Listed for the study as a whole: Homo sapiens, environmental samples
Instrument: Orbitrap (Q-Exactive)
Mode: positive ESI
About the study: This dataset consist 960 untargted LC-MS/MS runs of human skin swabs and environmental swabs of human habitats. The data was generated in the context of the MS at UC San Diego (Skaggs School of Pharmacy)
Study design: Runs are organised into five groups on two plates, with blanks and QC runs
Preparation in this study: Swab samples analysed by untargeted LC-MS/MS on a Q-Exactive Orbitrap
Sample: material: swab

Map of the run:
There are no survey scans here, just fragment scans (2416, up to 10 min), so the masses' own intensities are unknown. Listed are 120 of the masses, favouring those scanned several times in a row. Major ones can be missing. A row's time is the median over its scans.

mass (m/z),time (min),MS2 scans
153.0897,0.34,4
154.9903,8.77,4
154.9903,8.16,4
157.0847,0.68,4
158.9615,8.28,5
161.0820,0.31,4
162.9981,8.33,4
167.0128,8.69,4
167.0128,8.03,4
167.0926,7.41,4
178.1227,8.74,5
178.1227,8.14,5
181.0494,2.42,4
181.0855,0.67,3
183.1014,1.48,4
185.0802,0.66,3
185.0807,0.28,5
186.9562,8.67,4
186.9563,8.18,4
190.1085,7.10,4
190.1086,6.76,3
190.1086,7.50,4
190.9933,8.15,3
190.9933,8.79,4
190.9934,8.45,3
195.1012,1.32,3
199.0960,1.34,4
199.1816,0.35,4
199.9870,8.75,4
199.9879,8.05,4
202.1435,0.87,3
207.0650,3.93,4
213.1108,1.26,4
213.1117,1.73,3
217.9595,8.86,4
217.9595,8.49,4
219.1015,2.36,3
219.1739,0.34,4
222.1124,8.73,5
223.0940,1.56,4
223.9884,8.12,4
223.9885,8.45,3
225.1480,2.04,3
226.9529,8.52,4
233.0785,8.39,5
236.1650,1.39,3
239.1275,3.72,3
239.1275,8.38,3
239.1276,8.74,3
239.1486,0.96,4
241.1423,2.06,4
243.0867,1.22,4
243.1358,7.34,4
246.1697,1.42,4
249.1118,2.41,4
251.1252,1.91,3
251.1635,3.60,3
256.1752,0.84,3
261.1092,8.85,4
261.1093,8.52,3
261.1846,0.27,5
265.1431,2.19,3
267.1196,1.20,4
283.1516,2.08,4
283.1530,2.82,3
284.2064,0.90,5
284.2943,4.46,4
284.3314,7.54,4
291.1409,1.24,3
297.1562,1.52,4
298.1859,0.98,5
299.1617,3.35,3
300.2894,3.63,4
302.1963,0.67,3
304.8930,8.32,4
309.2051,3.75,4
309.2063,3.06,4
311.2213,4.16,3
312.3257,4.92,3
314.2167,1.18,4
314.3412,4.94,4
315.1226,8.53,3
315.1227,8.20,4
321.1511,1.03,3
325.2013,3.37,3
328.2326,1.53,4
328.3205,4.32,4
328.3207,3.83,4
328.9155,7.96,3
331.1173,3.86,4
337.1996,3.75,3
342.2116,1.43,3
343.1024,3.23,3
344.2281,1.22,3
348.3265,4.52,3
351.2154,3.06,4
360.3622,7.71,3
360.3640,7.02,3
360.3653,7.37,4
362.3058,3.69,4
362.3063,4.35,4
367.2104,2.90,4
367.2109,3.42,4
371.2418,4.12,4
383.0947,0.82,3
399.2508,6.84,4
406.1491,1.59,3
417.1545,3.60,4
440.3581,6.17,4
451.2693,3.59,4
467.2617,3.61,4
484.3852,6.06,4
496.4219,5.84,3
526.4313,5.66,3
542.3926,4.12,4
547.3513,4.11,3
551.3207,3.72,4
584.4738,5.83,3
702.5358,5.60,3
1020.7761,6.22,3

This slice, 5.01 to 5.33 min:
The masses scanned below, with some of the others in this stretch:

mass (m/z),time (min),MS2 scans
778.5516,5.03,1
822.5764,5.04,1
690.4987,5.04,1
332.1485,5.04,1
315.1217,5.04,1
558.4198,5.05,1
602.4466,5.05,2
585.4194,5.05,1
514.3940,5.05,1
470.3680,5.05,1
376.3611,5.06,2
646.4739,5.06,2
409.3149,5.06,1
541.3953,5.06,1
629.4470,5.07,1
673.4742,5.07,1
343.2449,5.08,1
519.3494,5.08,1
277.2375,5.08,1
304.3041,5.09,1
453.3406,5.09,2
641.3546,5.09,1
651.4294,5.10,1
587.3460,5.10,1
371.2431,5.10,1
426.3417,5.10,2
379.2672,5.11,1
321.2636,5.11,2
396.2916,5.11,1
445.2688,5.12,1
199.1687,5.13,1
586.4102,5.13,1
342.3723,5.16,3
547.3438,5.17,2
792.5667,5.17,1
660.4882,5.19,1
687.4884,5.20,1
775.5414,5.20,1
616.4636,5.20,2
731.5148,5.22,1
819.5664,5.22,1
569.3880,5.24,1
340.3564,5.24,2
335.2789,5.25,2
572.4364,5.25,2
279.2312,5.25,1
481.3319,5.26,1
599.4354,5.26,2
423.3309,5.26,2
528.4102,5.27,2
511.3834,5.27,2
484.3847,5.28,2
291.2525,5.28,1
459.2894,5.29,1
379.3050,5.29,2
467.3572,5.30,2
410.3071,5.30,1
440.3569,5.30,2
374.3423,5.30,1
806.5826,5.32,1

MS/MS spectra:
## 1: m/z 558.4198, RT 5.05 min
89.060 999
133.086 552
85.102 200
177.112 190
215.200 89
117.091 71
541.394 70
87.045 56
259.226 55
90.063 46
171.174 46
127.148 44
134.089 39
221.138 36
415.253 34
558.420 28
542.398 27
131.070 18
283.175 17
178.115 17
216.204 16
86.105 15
Assigned ions: 89.060 C4H9O2+, 85.102 C6H13+. Tentatively CCCCCCCCCOCCOCCOCCOCCOCCOCCOCCOCCOCCO (C27H56O10, [M+NH4]+). Confidence 0.70. Likely class: Organooxygen compounds.
Possible structures for C27H56O10 [M+NH4]+ (probability):
CCCCCCCCCOCCOCCOCCOCCOCCOCCOCCOCCOCCO, p=0.70
none of these, p=0.30

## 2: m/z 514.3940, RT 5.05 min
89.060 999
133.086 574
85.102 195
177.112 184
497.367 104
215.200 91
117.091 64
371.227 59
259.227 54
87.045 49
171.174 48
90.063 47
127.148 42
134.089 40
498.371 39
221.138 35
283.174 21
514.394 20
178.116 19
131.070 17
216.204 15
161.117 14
Precursor loses NH3 to 497.367. Fragment formulas: 89.060 C4H9O2+, 85.102 C6H13+. Tentatively CCCCCCCCCOCCOCCOCCOCCOCCOCCOCCOCCO (C25H52O9, [M+NH4]+). Confidence 0.65. Likely class: Organooxygen compounds.
Possible structures for C25H52O9 [M+NH4]+ (probability):
CCCCCCCCCOCCOCCOCCOCCOCCOCCOCCOCCO, p=0.65
none of these, p=0.35

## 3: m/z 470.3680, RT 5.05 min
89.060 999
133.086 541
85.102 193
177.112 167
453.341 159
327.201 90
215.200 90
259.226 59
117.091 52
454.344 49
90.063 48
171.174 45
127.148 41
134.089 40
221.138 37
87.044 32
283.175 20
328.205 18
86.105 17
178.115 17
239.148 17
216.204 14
Precursor loses NH3 to 453.341. Tentatively CCCCCCCCCOCCOCCOCCOCCOCCOCCOCCO (C23H48O8, [M+NH4]+). Confidence 0.62. Likely class: Organooxygen compounds.
Possible structures for C23H48O8 [M+NH4]+ (probability):
CCCCCCCCCOCCOCCOCCOCCOCCOCCOCCO, p=0.62
none of these, p=0.38

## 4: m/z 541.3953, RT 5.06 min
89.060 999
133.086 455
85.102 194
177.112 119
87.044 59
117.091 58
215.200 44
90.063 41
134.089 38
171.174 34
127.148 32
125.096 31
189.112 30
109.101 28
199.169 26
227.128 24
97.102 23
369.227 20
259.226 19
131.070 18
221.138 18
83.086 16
Appears at about the same time as scan 1, and together they fit one molecule, C27H56O10, as [M+NH4]+ there and [M+H]+ here. The ion is then C27H57O10+.

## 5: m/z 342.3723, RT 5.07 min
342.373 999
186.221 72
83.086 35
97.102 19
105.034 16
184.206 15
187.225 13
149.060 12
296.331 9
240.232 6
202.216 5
Fragments: 186.221 C12H28N+, 184.206 C12H26N+, 97.102 C7H13+, 83.086 C6H11+. Composition C22H48NO+; not identified further. Confidence 1.00.
Possible structures for C22H48NO [M]+ (probability):
CCCCCCCCCC[N+](C)(C)CCCCCCCCCCO (in silico), p=0.13
decyl-(2-hydroxydecyl)-dimethylazanium, CCCCCCCCCC[N+](C)(C)CC(O)CCCCCCCC, p=0.08
none of these, p=0.79

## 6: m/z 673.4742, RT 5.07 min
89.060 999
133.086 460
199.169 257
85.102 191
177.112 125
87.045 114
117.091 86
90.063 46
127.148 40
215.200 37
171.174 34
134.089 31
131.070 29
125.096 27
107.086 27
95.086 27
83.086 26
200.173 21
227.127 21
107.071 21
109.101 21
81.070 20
[M+H]+ of C33H68O13; a weak lead is CCCCCCCCCOCCOCCOCCOCCOCCOCCOCCOCCOCCOCCOCCOCCO or something close to it. Confidence 0.50.
Possible structures for C33H68O13 [M+H]+ (probability):
CCCCCCCCCOCCOCCOCCOCCOCCOCCOCCOCCOCCOCCOCCOCCO, p=0.41
none of these, p=0.59

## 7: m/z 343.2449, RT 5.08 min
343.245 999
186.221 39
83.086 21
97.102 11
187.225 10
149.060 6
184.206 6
Composition C17H36NaO5+; not identified further. This ion alone may not settle the call.

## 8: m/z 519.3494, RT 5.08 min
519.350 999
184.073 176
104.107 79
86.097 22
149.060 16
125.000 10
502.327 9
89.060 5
Comes out with scan 2, and together they fit one molecule, C25H52O9, as [M+NH4]+ there and [M+Na]+ here. From this scan alone: Fragments with one fitting formula: 104.107 C5H14NO+, 86.097 C5H12N+. Commonly read as 104.107 (choline), though other structures fit. Tentative formulas, best first: C26H48N4NaO5+ 0.15.

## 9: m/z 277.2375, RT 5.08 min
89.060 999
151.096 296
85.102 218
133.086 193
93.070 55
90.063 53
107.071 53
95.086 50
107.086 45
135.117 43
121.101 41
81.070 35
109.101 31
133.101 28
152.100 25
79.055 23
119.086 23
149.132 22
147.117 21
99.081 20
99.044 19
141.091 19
Assigned ions: 151.096 C6H15O4+, 85.102 C6H13+. Tentatively 2-[2-(2-nonoxyethoxy)ethoxy]ethanol, CCCCCCCCCOCCOCCOCCO (C15H32O4, [M+H]+). Confidence 0.64.
Possible structures for C15H32O4 [M+H]+ (probability):
2-[2-(2-nonoxyethoxy)ethoxy]ethanol, CCCCCCCCCOCCOCCOCCO, p=0.64
none of these, p=0.36

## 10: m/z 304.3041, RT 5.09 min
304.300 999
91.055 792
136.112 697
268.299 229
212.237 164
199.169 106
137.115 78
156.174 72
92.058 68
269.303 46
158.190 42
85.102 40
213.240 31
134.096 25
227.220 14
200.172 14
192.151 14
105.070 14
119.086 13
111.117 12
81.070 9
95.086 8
Fragments with one fitting formula: 158.190 C10H24N+, 91.055 C7H7+, 85.102 C6H13+. Commonly read as 91.055 (benzyl or tropylium), though other structures fit.

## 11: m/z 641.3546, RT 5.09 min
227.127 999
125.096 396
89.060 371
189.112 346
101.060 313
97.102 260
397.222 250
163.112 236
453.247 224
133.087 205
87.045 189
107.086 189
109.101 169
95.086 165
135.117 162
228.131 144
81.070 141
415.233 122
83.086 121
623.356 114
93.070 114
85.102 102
Assigned product ions: 227.127 C12H19O4+, 189.112 C9H17O4+, 125.096 C8H13O+, 89.060 C4H9O2+. Likely formula C33H52O12 ([M+H]+, ion C33H53O12+). Confidence 0.82.

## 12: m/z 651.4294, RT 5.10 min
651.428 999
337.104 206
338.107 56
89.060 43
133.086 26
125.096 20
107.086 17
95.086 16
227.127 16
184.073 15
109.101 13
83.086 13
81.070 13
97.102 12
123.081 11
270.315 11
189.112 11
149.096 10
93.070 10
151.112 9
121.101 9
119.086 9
Composition C31H64NaO12+; not identified further. This ion alone may not settle the call.

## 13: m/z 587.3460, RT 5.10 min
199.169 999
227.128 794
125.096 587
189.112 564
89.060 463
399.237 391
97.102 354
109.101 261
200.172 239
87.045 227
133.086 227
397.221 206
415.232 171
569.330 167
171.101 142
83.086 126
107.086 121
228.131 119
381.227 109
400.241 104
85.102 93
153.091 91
Fragment formulas: 227.128 C12H19O4+, 199.169 C12H23O2+, 189.112 C9H17O4+, 125.096 C8H13O+. Ion formula probably C30H51O11+.

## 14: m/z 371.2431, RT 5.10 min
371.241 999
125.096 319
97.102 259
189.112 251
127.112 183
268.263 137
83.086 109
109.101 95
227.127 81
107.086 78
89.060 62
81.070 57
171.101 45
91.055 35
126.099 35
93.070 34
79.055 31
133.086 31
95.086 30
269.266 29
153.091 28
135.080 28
Peaks explained: 125.096 C8H13O+, 97.102 C7H13+. Likely formula C20H34O6 ([M+H]+, ion C20H35O6+). Confidence 0.82.

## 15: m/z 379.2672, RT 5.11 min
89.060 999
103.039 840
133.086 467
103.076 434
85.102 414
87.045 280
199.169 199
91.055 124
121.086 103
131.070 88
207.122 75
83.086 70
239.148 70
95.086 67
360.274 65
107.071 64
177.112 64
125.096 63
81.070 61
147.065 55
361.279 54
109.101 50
Fragments with one fitting formula: 103.076 C5H11O2+, 103.039 C4H7O3+, 89.060 C4H9O2+, 87.045 C4H7O2+, 85.102 C6H13+. Commonly read as 89.060 (polyethylene glycol unit), though other structures fit. Tentative formulas, best first: C19H39O7+ 0.34.

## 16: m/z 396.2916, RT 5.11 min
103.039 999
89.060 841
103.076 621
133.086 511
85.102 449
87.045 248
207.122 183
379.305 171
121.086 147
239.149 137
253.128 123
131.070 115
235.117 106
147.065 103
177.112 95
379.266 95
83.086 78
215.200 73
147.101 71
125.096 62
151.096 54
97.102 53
Fragments with one fitting formula: 103.076 C5H11O2+, 103.039 C4H7O3+, 89.060 C4H9O2+, 87.045 C4H7O2+, 85.102 C6H13+. Commonly read as 89.060 (polyethylene glycol unit), though other structures fit.

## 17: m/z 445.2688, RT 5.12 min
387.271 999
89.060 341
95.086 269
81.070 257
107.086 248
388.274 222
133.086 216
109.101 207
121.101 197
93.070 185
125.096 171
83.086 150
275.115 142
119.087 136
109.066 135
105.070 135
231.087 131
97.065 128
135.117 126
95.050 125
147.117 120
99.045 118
Fragments with one fitting formula: 109.101 C8H13+, 107.086 C8H11+, 95.086 C7H11+, 89.060 C4H9O2+, 81.070 C6H9+. Commonly read as 89.060 (polyethylene glycol unit), though other structures fit. Tentative formulas, best first: C21H43NaO6P+ 0.18.

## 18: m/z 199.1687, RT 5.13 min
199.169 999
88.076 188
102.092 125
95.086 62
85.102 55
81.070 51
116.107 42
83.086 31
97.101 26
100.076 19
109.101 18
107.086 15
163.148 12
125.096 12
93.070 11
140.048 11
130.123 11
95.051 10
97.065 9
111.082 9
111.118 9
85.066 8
Composition C12H23O2+; not identified further. A better scan would help confirm this.

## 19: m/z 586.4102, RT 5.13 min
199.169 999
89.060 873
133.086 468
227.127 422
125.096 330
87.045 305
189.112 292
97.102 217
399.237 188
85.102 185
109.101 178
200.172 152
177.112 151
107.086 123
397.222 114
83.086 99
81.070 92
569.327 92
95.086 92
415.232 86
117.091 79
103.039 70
Fragments with one fitting formula: 109.101 C8H13+, 97.102 C7H13+, 89.060 C4H9O2+, 87.045 C4H7O2+, 85.102 C6H13+. Commonly read as 89.060 (polyethylene glycol unit), though other structures fit.

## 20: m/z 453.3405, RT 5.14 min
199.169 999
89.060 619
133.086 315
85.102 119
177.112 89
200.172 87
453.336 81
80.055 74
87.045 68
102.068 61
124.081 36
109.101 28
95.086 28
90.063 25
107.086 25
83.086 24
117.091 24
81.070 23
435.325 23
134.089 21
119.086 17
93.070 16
Elutes with scan 3, and the two masses fit one molecule, C23H48O8, as [M+NH4]+ there and [M+H]+ here. That would make the ion C23H49O8+.

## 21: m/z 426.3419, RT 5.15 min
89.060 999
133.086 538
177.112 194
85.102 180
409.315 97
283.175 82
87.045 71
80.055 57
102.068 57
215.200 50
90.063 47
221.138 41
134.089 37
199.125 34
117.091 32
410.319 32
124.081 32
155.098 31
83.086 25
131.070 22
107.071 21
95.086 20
Assigned product ions: 409.315 C21H45O7+, 283.175 C12H27O7+, 177.112 C8H17O4+, 89.060 C4H9O2+, 87.045 C4H7O2+, 85.102 C6H13+. Likely formula C21H44O7 ([M+NH4]+, ion C21H48NO7+). Confidence 0.98. Likely class: Organooxygen compounds.
Possible structures for C21H44O7 [M+NH4]+ (probability):
CCCCCCCCCOCCOCCOCCOCCOCCOCCO, p=0.49
none of these, p=0.51

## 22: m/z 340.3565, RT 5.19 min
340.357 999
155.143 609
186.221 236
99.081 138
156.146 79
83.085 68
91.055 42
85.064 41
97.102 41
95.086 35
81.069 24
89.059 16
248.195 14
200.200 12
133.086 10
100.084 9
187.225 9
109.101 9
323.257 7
Fragment formulas: 186.221 C12H28N+, 155.143 C10H19O+, 99.081 C6H11O+. Ion formula probably C22H46NO+. Confidence 0.85.

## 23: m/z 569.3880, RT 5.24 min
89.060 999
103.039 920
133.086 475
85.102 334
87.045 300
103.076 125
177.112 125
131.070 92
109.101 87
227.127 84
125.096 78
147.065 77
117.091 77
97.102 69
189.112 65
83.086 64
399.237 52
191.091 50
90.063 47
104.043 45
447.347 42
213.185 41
Ion formula probably C28H57O11+. Confidence 0.60.
Possible structures for C28H56O11 [M+H]+ (probability):
CCCCCCCCCCOCCOCCOCCOCCOCCOCCOCCOCCOCC(=O)O, p=0.10
none of these, p=0.90

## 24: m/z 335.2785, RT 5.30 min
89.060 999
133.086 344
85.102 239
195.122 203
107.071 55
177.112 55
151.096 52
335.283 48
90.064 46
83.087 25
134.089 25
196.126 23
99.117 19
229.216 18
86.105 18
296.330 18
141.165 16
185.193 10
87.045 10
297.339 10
Assigned product ions: 195.122 C8H19O5+, 107.071 C4H11O3+, 85.102 C6H13+. Composition C18H39O5+; not identified further. Confidence 1.00. Likely class: Organooxygen compounds.

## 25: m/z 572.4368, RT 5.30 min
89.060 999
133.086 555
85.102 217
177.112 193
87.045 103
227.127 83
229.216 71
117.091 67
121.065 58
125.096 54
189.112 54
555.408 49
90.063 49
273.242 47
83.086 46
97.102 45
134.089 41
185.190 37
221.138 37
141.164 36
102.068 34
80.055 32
Fragment formulas: 177.112 C8H17O4+, 89.060 C4H9O2+, 85.102 C6H13+. Level 3: related to the [M+NH4]+ ion of Polidocanol, CCCCCCCCCCCCOCCOCCOCCOCCOCCOCCOCCOCCOCCO, with -C2H4 (-28.0313 Da). Likely C28H58O10, observed as [M+NH4]+. Treat the relationship as a lead only.

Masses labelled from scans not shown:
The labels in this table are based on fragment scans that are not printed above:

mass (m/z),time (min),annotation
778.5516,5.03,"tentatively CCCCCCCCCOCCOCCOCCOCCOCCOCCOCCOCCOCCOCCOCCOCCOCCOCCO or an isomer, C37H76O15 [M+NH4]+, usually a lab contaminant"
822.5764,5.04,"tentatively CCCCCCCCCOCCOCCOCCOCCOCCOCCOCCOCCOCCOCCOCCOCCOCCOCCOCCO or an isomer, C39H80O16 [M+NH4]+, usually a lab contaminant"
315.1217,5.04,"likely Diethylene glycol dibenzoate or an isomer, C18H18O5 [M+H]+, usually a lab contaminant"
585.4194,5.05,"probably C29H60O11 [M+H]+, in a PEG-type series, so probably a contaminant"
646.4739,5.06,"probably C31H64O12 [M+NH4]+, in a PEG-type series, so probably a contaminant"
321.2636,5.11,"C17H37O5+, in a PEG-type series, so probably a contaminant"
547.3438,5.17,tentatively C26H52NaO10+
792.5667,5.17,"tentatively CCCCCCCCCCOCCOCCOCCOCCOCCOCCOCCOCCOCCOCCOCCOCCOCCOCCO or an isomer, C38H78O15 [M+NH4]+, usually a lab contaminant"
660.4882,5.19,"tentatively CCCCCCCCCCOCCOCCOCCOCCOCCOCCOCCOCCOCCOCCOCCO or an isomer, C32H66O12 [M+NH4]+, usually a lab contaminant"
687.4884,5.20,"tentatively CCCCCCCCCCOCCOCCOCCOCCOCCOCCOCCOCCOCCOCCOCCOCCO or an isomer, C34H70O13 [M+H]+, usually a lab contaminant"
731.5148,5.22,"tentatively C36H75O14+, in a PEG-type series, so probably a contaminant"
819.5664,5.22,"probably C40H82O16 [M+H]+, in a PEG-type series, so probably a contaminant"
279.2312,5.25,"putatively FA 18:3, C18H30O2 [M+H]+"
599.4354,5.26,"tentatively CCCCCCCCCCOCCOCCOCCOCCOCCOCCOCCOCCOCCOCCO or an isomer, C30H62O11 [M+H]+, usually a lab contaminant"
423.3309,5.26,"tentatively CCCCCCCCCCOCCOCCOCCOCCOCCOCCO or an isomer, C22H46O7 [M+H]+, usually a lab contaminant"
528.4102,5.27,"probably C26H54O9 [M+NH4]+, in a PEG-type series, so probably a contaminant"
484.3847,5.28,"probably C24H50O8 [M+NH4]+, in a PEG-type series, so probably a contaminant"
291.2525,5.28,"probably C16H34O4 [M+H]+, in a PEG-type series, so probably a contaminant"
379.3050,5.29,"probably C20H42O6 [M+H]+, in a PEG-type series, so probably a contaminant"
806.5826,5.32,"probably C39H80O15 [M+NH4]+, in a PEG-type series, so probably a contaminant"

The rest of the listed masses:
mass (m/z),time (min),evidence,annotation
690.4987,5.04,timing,"probably [M+NH4]+ of the molecule that gives 673.4742 (C33H68O13), usually a lab contaminant"
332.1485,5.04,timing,"probably [M+NH4]+ of the molecule that gives 315.1217 (likely Diethylene glycol dibenzoate or an isomer), usually a lab contaminant"
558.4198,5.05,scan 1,"tentatively CCCCCCCCCOCCOCCOCCOCCOCCOCCOCCOCCOCCO, C27H56O10 [M+NH4]+, usually a lab contaminant"
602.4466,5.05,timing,"probably [M+NH4]+ of the molecule that gives 585.4194 (C29H60O11), in a PEG-type series, so probably a contaminant"
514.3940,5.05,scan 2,"tentatively CCCCCCCCCOCCOCCOCCOCCOCCOCCOCCOCCO, C25H52O9 [M+NH4]+, usually a lab contaminant"
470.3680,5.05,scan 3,"tentatively CCCCCCCCCOCCOCCOCCOCCOCCOCCOCCO, C23H48O8 [M+NH4]+, usually a lab contaminant"
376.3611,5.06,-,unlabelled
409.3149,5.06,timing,"probably [M+H]+ of the molecule that gives 426.3417 (C21H44O7), in a PEG-type series, so probably a contaminant"
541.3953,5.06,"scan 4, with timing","probably [M+H]+ of the molecule that gives 558.4198 (tentatively CCCCCCCCCOCCOCCOCCOCCOCCOCCOCCOCCOCCO), usually a lab contaminant"
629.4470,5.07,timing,"probably [M+H]+ of the molecule that gives 646.4739 (C31H64O12), in a PEG-type series, so probably a contaminant"
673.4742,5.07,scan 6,"tentatively CCCCCCCCCOCCOCCOCCOCCOCCOCCOCCOCCOCCOCCOCCOCCO or an isomer, C33H68O13 [M+H]+, usually a lab contaminant"
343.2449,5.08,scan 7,probably C17H36NaO5+
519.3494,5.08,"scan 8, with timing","probably [M+Na]+ of the molecule that gives 514.3940 (tentatively CCCCCCCCCOCCOCCOCCOCCOCCOCCOCCOCCO), usually a lab contaminant"
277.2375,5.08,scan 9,"tentatively 2-[2-(2-nonoxyethoxy)ethoxy]ethanol, C15H32O4 [M+H]+, usually a lab contaminant"
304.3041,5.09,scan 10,unlabelled
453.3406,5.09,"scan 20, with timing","probably [M+H]+ of the molecule that gives 470.3680 (tentatively CCCCCCCCCOCCOCCOCCOCCOCCOCCOCCO), usually a lab contaminant"
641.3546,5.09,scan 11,probably C33H52O12 [M+H]+
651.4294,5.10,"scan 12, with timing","probably [M+Na]+ of the molecule that gives 646.4739 (C31H64O12), in a PEG-type series, so probably a contaminant"
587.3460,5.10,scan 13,tentatively C30H51O11+
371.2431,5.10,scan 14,probably C20H34O6 [M+H]+
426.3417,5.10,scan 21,"probably C21H44O7 [M+NH4]+, in a PEG-type series, so probably a contaminant"
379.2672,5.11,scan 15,unlabelled
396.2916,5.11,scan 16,unlabelled
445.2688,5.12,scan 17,unlabelled
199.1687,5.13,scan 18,probably C12H23O2+
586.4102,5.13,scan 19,unlabelled
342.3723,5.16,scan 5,C22H48NO+
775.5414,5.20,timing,"probably [M+H]+ of the molecule that gives 792.5667 (C38H78O15), usually a lab contaminant"
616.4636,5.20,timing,"probably [M+NH4]+ of the molecule that gives 599.4354 (tentatively CCCCCCCCCCOCCOCCOCCOCCOCCOCCOCCOCCOCCOCCO or an isomer), usually a lab contaminant"
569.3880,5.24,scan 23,tentatively C28H57O11+
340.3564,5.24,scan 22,tentatively C22H46NO+
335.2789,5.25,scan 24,"C18H39O5+, in a PEG-type series, so probably a contaminant"
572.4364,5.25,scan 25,"probably C28H58O10 [M+NH4]+, in a PEG-type series, so probably a contaminant"
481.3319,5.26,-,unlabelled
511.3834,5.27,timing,"probably [M+H]+ of the molecule that gives 528.4102 (C26H54O9), in a PEG-type series, so probably a contaminant"
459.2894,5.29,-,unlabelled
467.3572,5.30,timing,"probably [M+H]+ of the molecule that gives 484.3847 (C24H50O8), in a PEG-type series, so probably a contaminant"
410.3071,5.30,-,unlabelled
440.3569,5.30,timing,"probably [M+NH4]+ of the molecule that gives 423.3309 (tentatively CCCCCCCCCCOCCOCCOCCOCCOCCOCCO or an isomer), usually a lab contaminant"
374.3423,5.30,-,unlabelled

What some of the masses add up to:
- At 5.04 min, 2 masses probably come from one molecule, likely Diethylene glycol dibenzoate or an isomer (C18H18O5), usually a lab contaminant: 315.1217 [M+H]+ and 332.1485 [M+NH4]+.
- At 5.05 min, 2 masses probably come from one molecule, tentatively CCCCCCCCCOCCOCCOCCOCCOCCOCCOCCOCCOCCO (C27H56O10), usually a lab contaminant: 558.4198 [M+NH4]+ and 541.3953 [M+H]+.
- At 5.05 min, 2 masses probably come from one molecule, C29H60O11, in a PEG-type series, so probably a contaminant: 585.4194 [M+H]+ and 602.4466 [M+NH4]+.
- At 5.05 min, 2 masses probably come from one molecule, tentatively CCCCCCCCCOCCOCCOCCOCCOCCOCCOCCOCCO (C25H52O9), usually a lab contaminant: 514.3940 [M+NH4]+ and 519.3494 [M+Na]+.
- At 5.05 min, 2 masses probably come from one molecule, tentatively CCCCCCCCCOCCOCCOCCOCCOCCOCCOCCO (C23H48O8), usually a lab contaminant: 470.3680 [M+NH4]+ and 453.3406 [M+H]+.
- At 5.06 min, 3 masses probably come from one molecule, C31H64O12, in a PEG-type series, so probably a contaminant: 646.4739 [M+NH4]+, 629.4470 [M+H]+ and 651.4294 [M+Na]+.
- At 5.07 min, 2 masses probably come from one molecule, tentatively CCCCCCCCCOCCOCCOCCOCCOCCOCCOCCOCCOCCOCCOCCOCCO or an isomer (C33H68O13), usually a lab contaminant: 673.4742 [M+H]+ and 690.4987 [M+NH4]+.
- At 5.10 min, 2 masses probably come from one molecule, C21H44O7, in a PEG-type series, so probably a contaminant: 426.3417 [M+NH4]+ and 409.3149 [M+H]+.
- At 5.17 min, 2 masses probably come from one molecule, tentatively CCCCCCCCCCOCCOCCOCCOCCOCCOCCOCCOCCOCCOCCOCCOCCOCCOCCO or an isomer (C38H78O15), usually a lab contaminant: 792.5667 [M+NH4]+ and 775.5414 [M+H]+.
- At 5.26 min, 2 masses probably come from one molecule, tentatively CCCCCCCCCCOCCOCCOCCOCCOCCOCCOCCOCCOCCOCCO or an isomer (C30H62O11), usually a lab contaminant: 599.4354 [M+H]+ and 616.4636 [M+NH4]+.
- At 5.26 min, 2 masses probably come from one molecule, tentatively CCCCCCCCCCOCCOCCOCCOCCOCCOCCO or an isomer (C22H46O7), usually a lab contaminant: 423.3309 [M+H]+ and 440.3569 [M+NH4]+.
- At 5.27 min, 2 masses probably come from one molecule, C26H54O9, in a PEG-type series, so probably a contaminant: 528.4102 [M+NH4]+ and 511.3834 [M+H]+.
- At 5.28 min, 2 masses probably come from one molecule, C24H50O8, in a PEG-type series, so probably a contaminant: 484.3847 [M+NH4]+ and 467.3572 [M+H]+.